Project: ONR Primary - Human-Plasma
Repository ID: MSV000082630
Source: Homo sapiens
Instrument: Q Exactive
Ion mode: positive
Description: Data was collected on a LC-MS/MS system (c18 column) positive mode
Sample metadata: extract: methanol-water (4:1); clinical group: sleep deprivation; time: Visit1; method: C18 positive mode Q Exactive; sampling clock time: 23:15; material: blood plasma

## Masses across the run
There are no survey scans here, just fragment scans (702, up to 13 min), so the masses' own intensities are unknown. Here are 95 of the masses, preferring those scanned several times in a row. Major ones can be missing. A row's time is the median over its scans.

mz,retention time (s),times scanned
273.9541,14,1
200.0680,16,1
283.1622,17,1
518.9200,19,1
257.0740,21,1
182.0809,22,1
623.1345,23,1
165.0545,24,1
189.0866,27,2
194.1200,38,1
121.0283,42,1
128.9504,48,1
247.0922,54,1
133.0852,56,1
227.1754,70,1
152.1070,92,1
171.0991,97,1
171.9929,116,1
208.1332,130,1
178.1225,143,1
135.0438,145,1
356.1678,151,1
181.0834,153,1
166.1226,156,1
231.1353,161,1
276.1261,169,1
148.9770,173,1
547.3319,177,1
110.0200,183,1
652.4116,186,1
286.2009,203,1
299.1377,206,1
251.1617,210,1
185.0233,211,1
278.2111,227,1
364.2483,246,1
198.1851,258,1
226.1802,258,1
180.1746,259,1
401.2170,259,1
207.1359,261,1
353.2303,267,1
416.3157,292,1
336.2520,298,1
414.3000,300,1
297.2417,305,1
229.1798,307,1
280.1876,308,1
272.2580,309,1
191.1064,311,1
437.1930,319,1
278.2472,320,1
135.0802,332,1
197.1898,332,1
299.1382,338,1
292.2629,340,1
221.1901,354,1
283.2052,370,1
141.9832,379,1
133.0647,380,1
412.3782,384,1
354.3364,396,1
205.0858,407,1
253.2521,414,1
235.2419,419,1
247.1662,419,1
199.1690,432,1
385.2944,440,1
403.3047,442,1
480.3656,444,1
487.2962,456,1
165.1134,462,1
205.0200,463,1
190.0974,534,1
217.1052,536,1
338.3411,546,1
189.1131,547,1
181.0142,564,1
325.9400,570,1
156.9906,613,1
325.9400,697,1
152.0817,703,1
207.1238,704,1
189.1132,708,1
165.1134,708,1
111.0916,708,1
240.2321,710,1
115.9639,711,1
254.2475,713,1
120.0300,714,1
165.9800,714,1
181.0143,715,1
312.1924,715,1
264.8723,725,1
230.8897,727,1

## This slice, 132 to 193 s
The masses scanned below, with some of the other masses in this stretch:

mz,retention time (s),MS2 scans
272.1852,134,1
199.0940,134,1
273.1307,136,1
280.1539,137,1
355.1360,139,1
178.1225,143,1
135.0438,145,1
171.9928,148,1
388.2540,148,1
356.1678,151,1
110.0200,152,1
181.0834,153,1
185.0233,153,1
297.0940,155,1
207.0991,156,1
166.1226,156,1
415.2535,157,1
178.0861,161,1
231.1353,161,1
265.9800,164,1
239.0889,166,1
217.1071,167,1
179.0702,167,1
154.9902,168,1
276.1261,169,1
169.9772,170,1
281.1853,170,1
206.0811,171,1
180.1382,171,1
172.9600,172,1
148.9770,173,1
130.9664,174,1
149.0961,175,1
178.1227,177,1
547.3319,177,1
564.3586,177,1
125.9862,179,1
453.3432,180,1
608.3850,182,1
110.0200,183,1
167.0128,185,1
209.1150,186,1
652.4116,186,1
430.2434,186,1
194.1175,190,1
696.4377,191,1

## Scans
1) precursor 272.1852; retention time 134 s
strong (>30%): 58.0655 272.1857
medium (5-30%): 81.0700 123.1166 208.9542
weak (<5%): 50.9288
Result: C14H26NO4+; most likely C14H25NO4 as [M+H]+. No structure assigned. Class: Fatty Acyls.
Possible structures for C14H25NO4 [M+H]+ (probability):
COC(=O)CCC(=O)OC1CC(C)(C)NC(C)(C)C1, p=0.25
CC1(C)CC(OC(=O)CCCC(=O)O)CC(C)(C)N1, p=0.23
CC(CC(=O)OC1CC(C)(C)NC(C)(C)C1)C(=O)O, p=0.04
other, p=0.48
Fragment ions:
m/z 58.0655 C3H8N+
m/z 81.0700 C6H9+
m/z 123.1166 C9H15+
m/z 272.1857 C14H26NO4+ (precursor)

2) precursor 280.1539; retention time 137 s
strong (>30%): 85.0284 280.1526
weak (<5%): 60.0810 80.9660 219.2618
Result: The ion is C15H22NO4+.
Fragment ions:
m/z 60.0810 C3H10N+
m/z 85.0284 C4H5O2+
m/z 280.1526 C15H22NO4+ (precursor)

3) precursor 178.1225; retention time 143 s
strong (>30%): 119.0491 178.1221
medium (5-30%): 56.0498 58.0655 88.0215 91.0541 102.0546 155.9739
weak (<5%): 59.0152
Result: The ion is C11H16NO+.
Possible structures for C11H16NO [M]+ (probability):
(3-formylphenyl)methyl-trimethylazanium, C[N+](C)(C)Cc1cccc(C=O)c1, p=0.34
(2-formylphenyl)methyl-trimethylazanium, C[N+](C)(C)Cc1ccccc1C=O, p=0.27
trimethyl(phenacyl)azanium, C[N+](C)(C)CC(=O)c1ccccc1, p=0.16
(4-formylphenyl)methyl-trimethylazanium, C[N+](C)(C)Cc1ccc(C=O)cc1, p=0.04
other, p=0.19
Fragment ions:
m/z 56.0498 C3H6N+
m/z 58.0655 C3H8N+
m/z 91.0541 C7H7+
m/z 119.0491 C8H7O+
m/z 178.1221 C11H16NO+ (precursor)

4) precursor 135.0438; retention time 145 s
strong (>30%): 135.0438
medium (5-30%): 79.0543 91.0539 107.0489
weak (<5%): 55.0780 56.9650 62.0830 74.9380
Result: The ion is C8H7O2+.
Possible structures (probability):
Phthalide, O=C1OCc2ccccc21 as [M+H]+, p=0.20
2-(hydroxymethyl)benzoic acid, O=C(O)c1ccccc1CO as [M+H-H2O]+, p=0.04
other, p=0.76
Fragment ions:
m/z 79.0543 C6H7+
m/z 91.0539 C7H7+
m/z 107.0489 C7H7O+
m/z 135.0438 C8H7O2+ (precursor)

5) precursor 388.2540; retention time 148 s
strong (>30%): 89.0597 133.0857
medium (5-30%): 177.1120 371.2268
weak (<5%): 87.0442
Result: C16H34O9, seen as [M+NH4]+; assigned to Octaethylene glycol, OCCOCCOCCOCCOCCOCCOCCOCCO. Class: Organooxygen compounds.
Possible structures for C16H34O9 [M+NH4]+ (probability):
Octaethylene glycol, OCCOCCOCCOCCOCCOCCOCCOCCO, p=0.91
other, p=0.09
Fragment ions:
m/z 87.0442 C4H7O2+
m/z 89.0597 C4H9O2+ from *CCOCCO
m/z 133.0857 C6H13O3+ from *CCOCCOCCO
m/z 177.1120 C8H17O4+ from *CCOCCOCCOCCO
m/z 371.2268 C16H35O9+

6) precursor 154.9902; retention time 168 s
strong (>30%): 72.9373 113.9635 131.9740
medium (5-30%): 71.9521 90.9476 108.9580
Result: Likely inorganic or metal-containing ion.

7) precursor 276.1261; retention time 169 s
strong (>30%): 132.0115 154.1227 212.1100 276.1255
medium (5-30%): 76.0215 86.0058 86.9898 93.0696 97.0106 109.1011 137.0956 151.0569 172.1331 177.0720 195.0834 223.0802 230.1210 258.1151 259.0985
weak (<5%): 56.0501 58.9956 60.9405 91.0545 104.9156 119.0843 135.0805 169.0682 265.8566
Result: [M+H]+ of C12H21NO4S; best candidate, uncertain: 2-(7-carboxyheptyl)-1,3-thiazolidine-4-carboxylic acid, O=C(O)CCCCCCCC1NC(C(=O)O)CS1. Class: Carboxylic acids and derivatives.
Possible structures for C12H21NO4S [M+H]+ (probability):
2-(7-carboxyheptyl)-1,3-thiazolidine-4-carboxylic acid, O=C(O)CCCCCCCC1NC(C(=O)O)CS1, p=0.54
other, p=0.46
Fragment ions:
m/z 56.0501 C3H6N+
m/z 58.9956 C2H3S+
m/z 76.0215 C2H6NS+
m/z 86.0058 C3H4NS+
m/z 86.9898 C3H3OS+
m/z 91.0545 C7H7+
m/z 93.0696 C7H9+
m/z 97.0106 C5H5S+
m/z 109.1011 C8H13+
m/z 132.0115 C4H6NO2S+
m/z 135.0805 C9H11O+
m/z 137.0956 C9H13O+
m/z 151.0569 C9H11S+
m/z 154.1227 C9H16NO+
m/z 169.0682 C9H13OS+
m/z 172.1331 C9H18NO2+
m/z 195.0834 C11H15OS+
m/z 212.1100 C11H18NOS+
m/z 230.1210 C11H20NO2S+
m/z 258.1151 C12H20NO3S+
m/z 276.1255 C12H22NO4S+ (precursor)

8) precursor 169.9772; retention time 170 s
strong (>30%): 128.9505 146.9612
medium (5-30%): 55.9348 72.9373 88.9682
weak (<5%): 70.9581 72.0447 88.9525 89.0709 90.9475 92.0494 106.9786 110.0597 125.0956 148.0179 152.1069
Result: Likely inorganic or metal-containing ion.

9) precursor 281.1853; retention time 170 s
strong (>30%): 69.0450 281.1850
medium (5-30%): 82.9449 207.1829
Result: C15H25N2O3+; most likely C15H24N2O3 as [M+H]+. No structure assigned. This scan alone may not settle the call.
Fragment ions:
m/z 69.0450 C3H5N2+
m/z 281.1850 C15H25N2O3+ (precursor)

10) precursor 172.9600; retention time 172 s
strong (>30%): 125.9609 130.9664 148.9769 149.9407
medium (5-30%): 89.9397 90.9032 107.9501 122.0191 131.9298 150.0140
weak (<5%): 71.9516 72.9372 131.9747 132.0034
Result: Likely inorganic or metal-containing ion.

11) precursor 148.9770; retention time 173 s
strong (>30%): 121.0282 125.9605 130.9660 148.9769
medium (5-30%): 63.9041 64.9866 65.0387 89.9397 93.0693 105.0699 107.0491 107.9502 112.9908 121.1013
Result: Likely inorganic or metal-containing ion.

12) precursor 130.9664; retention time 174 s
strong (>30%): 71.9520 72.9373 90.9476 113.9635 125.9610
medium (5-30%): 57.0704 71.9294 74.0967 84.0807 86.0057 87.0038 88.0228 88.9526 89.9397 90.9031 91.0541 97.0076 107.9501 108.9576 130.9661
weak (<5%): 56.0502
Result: Likely inorganic or metal-containing ion.

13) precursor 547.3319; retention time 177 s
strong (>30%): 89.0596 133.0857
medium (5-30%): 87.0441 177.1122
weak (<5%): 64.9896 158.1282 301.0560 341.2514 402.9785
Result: Likely dodecaethylene glycol, OCCOCCOCCOCCOCCOCCOCCOCCOCCOCCOCCOCCO (C24H50O13, [M+H]+). Class: Organooxygen compounds.
Possible structures for C24H50O13 [M+H]+ (probability):
dodecaethylene glycol, OCCOCCOCCOCCOCCOCCOCCOCCOCCOCCOCCOCCO, p=0.83
other, p=0.17
Fragment ions:
m/z 87.0441 C4H7O2+
m/z 89.0596 C4H9O2+ from *CCOCCO
m/z 133.0857 C6H13O3+ from *CCOCCOCCO
m/z 177.1122 C8H17O4+ from *CCOCCOCCOCCO

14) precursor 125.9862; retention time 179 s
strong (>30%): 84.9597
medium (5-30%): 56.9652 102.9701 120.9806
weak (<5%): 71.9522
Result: Probably not a sample metabolite as such: calcium adduct ion, CaC3H4NO2+.

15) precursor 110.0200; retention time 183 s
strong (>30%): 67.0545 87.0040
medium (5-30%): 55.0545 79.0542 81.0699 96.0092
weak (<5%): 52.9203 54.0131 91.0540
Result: No annotation.

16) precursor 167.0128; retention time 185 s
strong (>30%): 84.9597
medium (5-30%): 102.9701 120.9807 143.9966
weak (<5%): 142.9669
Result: Likely inorganic or metal-containing ion.

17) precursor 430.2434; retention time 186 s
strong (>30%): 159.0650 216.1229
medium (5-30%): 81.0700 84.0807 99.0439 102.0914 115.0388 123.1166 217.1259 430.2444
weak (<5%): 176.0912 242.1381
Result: Likely COC(=O)CCC(=O)OCCN1C(C)(C)CC(OC(=O)CCC(=O)OC)CC1(C)C (C21H35NO8, [M+H]+). Class: Carboxylic acids and derivatives.
Possible structures for C21H35NO8 [M+H]+ (probability):
COC(=O)CCC(=O)OCCN1C(C)(C)CC(OC(=O)CCC(=O)OC)CC1(C)C, p=0.78
other, p=0.22
Fragment ions:
m/z 81.0700 C6H9+
m/z 84.0807 C5H10N+ tetrahydropyridinium (piperidine type)
m/z 99.0439 C5H7O2+
m/z 102.0914 C5H12NO+
m/z 115.0388 C5H7O3+ from *C(=O)CCC(=O)OC
m/z 123.1166 C9H15+
m/z 159.0650 C7H11O4+ from *CCOC(=O)CCC(=O)OC
m/z 216.1229 C10H18NO4+
m/z 242.1381 C12H20NO4+
m/z 430.2444 C21H36NO8+ (precursor)

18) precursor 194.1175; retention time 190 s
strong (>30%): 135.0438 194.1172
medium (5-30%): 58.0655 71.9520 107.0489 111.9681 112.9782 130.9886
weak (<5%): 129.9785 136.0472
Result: C11H16NO2+; most likely C11H16NO2 as [M]+. No structure assigned.
Possible structures for C11H16NO2 [M]+ (probability):
(4-carboxyphenyl)methyl-trimethylazanium, C[N+](C)(C)Cc1ccc(C(=O)O)cc1, p=0.48
(3-carboxyphenyl)methyl-trimethylazanium, C[N+](C)(C)Cc1cccc(C(=O)O)c1, p=0.03
other, p=0.49
Fragment ions:
m/z 58.0655 C3H8N+
m/z 107.0489 C7H7O+
m/z 135.0438 C8H7O2+
m/z 194.1172 C11H16NO2+ (precursor)

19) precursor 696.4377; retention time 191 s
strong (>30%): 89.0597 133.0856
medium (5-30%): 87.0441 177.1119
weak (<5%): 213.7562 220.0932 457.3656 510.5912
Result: Likely HO-PEG15-OH, OCCOCCOCCOCCOCCOCCOCCOCCOCCOCCOCCOCCOCCOCCOCCO (C30H62O16, [M+NH4]+). Class: Organooxygen compounds.
Possible structures for C30H62O16 [M+NH4]+ (probability):
HO-PEG15-OH, OCCOCCOCCOCCOCCOCCOCCOCCOCCOCCOCCOCCOCCOCCOCCO, p=0.88
other, p=0.12
Fragment ions:
m/z 87.0441 C4H7O2+
m/z 89.0597 C4H9O2+ from *CCOCCO
m/z 133.0856 C6H13O3+ from *CCOCCOCCO
m/z 177.1119 C8H17O4+ from *CCOCCOCCOCCO

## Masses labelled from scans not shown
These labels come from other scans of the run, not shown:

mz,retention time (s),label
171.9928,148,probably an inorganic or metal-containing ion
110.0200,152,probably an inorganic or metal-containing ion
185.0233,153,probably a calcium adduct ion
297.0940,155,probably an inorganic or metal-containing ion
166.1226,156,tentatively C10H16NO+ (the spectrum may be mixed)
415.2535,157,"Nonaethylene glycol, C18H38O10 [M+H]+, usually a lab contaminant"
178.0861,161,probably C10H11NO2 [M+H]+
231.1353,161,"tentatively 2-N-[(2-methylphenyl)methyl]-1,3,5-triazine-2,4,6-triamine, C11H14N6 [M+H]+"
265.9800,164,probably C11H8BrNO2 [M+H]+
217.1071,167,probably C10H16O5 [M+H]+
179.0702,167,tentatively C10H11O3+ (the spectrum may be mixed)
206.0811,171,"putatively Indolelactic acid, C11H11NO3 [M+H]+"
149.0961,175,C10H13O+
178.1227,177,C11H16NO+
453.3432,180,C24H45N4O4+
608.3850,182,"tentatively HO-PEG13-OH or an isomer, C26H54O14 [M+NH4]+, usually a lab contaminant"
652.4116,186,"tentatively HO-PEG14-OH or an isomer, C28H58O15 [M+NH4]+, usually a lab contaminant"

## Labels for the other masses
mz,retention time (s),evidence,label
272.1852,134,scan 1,probably C14H25NO4 [M+H]+
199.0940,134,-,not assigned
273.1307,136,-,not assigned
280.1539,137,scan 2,C15H22NO4+
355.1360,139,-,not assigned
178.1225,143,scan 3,C11H16NO+
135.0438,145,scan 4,C8H7O2+
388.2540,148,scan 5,"Octaethylene glycol, C16H34O9 [M+NH4]+, usually a lab contaminant"
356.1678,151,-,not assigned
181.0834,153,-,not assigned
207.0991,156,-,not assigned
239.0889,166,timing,probably [M+Na]+ of the molecule that gives 217.1071 (C10H16O5)
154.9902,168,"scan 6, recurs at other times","probably an inorganic or metal-containing ion (perhaps background, or a peak's tail)"
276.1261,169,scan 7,"tentatively 2-(7-carboxyheptyl)-1,3-thiazolidine-4-carboxylic acid, C12H21NO4S [M+H]+"
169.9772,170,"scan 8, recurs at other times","probably an inorganic or metal-containing ion (perhaps background, or a peak's tail)"
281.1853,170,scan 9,probably C15H24N2O3 [M+H]+
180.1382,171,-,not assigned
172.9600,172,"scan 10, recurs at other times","probably an inorganic or metal-containing ion (perhaps background, or a peak's tail)"
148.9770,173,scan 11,probably an inorganic or metal-containing ion
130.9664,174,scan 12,probably an inorganic or metal-containing ion
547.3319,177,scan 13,"likely dodecaethylene glycol, C24H50O13 [M+H]+, usually a lab contaminant"
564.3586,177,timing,"probably [M+NH4]+ of the molecule that gives 547.3319 (likely dodecaethylene glycol), usually a lab contaminant"
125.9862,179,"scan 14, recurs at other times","probably a calcium adduct ion (perhaps background, or a peak's tail)"
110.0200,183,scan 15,not assigned
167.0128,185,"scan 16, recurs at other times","probably an inorganic or metal-containing ion (perhaps background, or a peak's tail)"
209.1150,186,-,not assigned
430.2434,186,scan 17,"likely COC(=O)CCC(=O)OCCN1C(C)(C)CC(OC(=O)CCC(=O)OC)CC1(C)C, C21H35NO8 [M+H]+, usually a lab contaminant"
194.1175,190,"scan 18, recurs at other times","probably C11H16NO2 [M]+ (perhaps background, or a peak's tail)"
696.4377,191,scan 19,"likely HO-PEG15-OH, C30H62O16 [M+NH4]+, usually a lab contaminant"

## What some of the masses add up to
- At 167 s, 2 masses probably come from one molecule, C10H16O5: 217.1071 [M+H]+ and 239.0889 [M+Na]+.
- At 177 s, 2 masses probably come from one molecule, likely dodecaethylene glycol (C24H50O13), usually a lab contaminant: 547.3319 [M+H]+ and 564.3586 [M+NH4]+.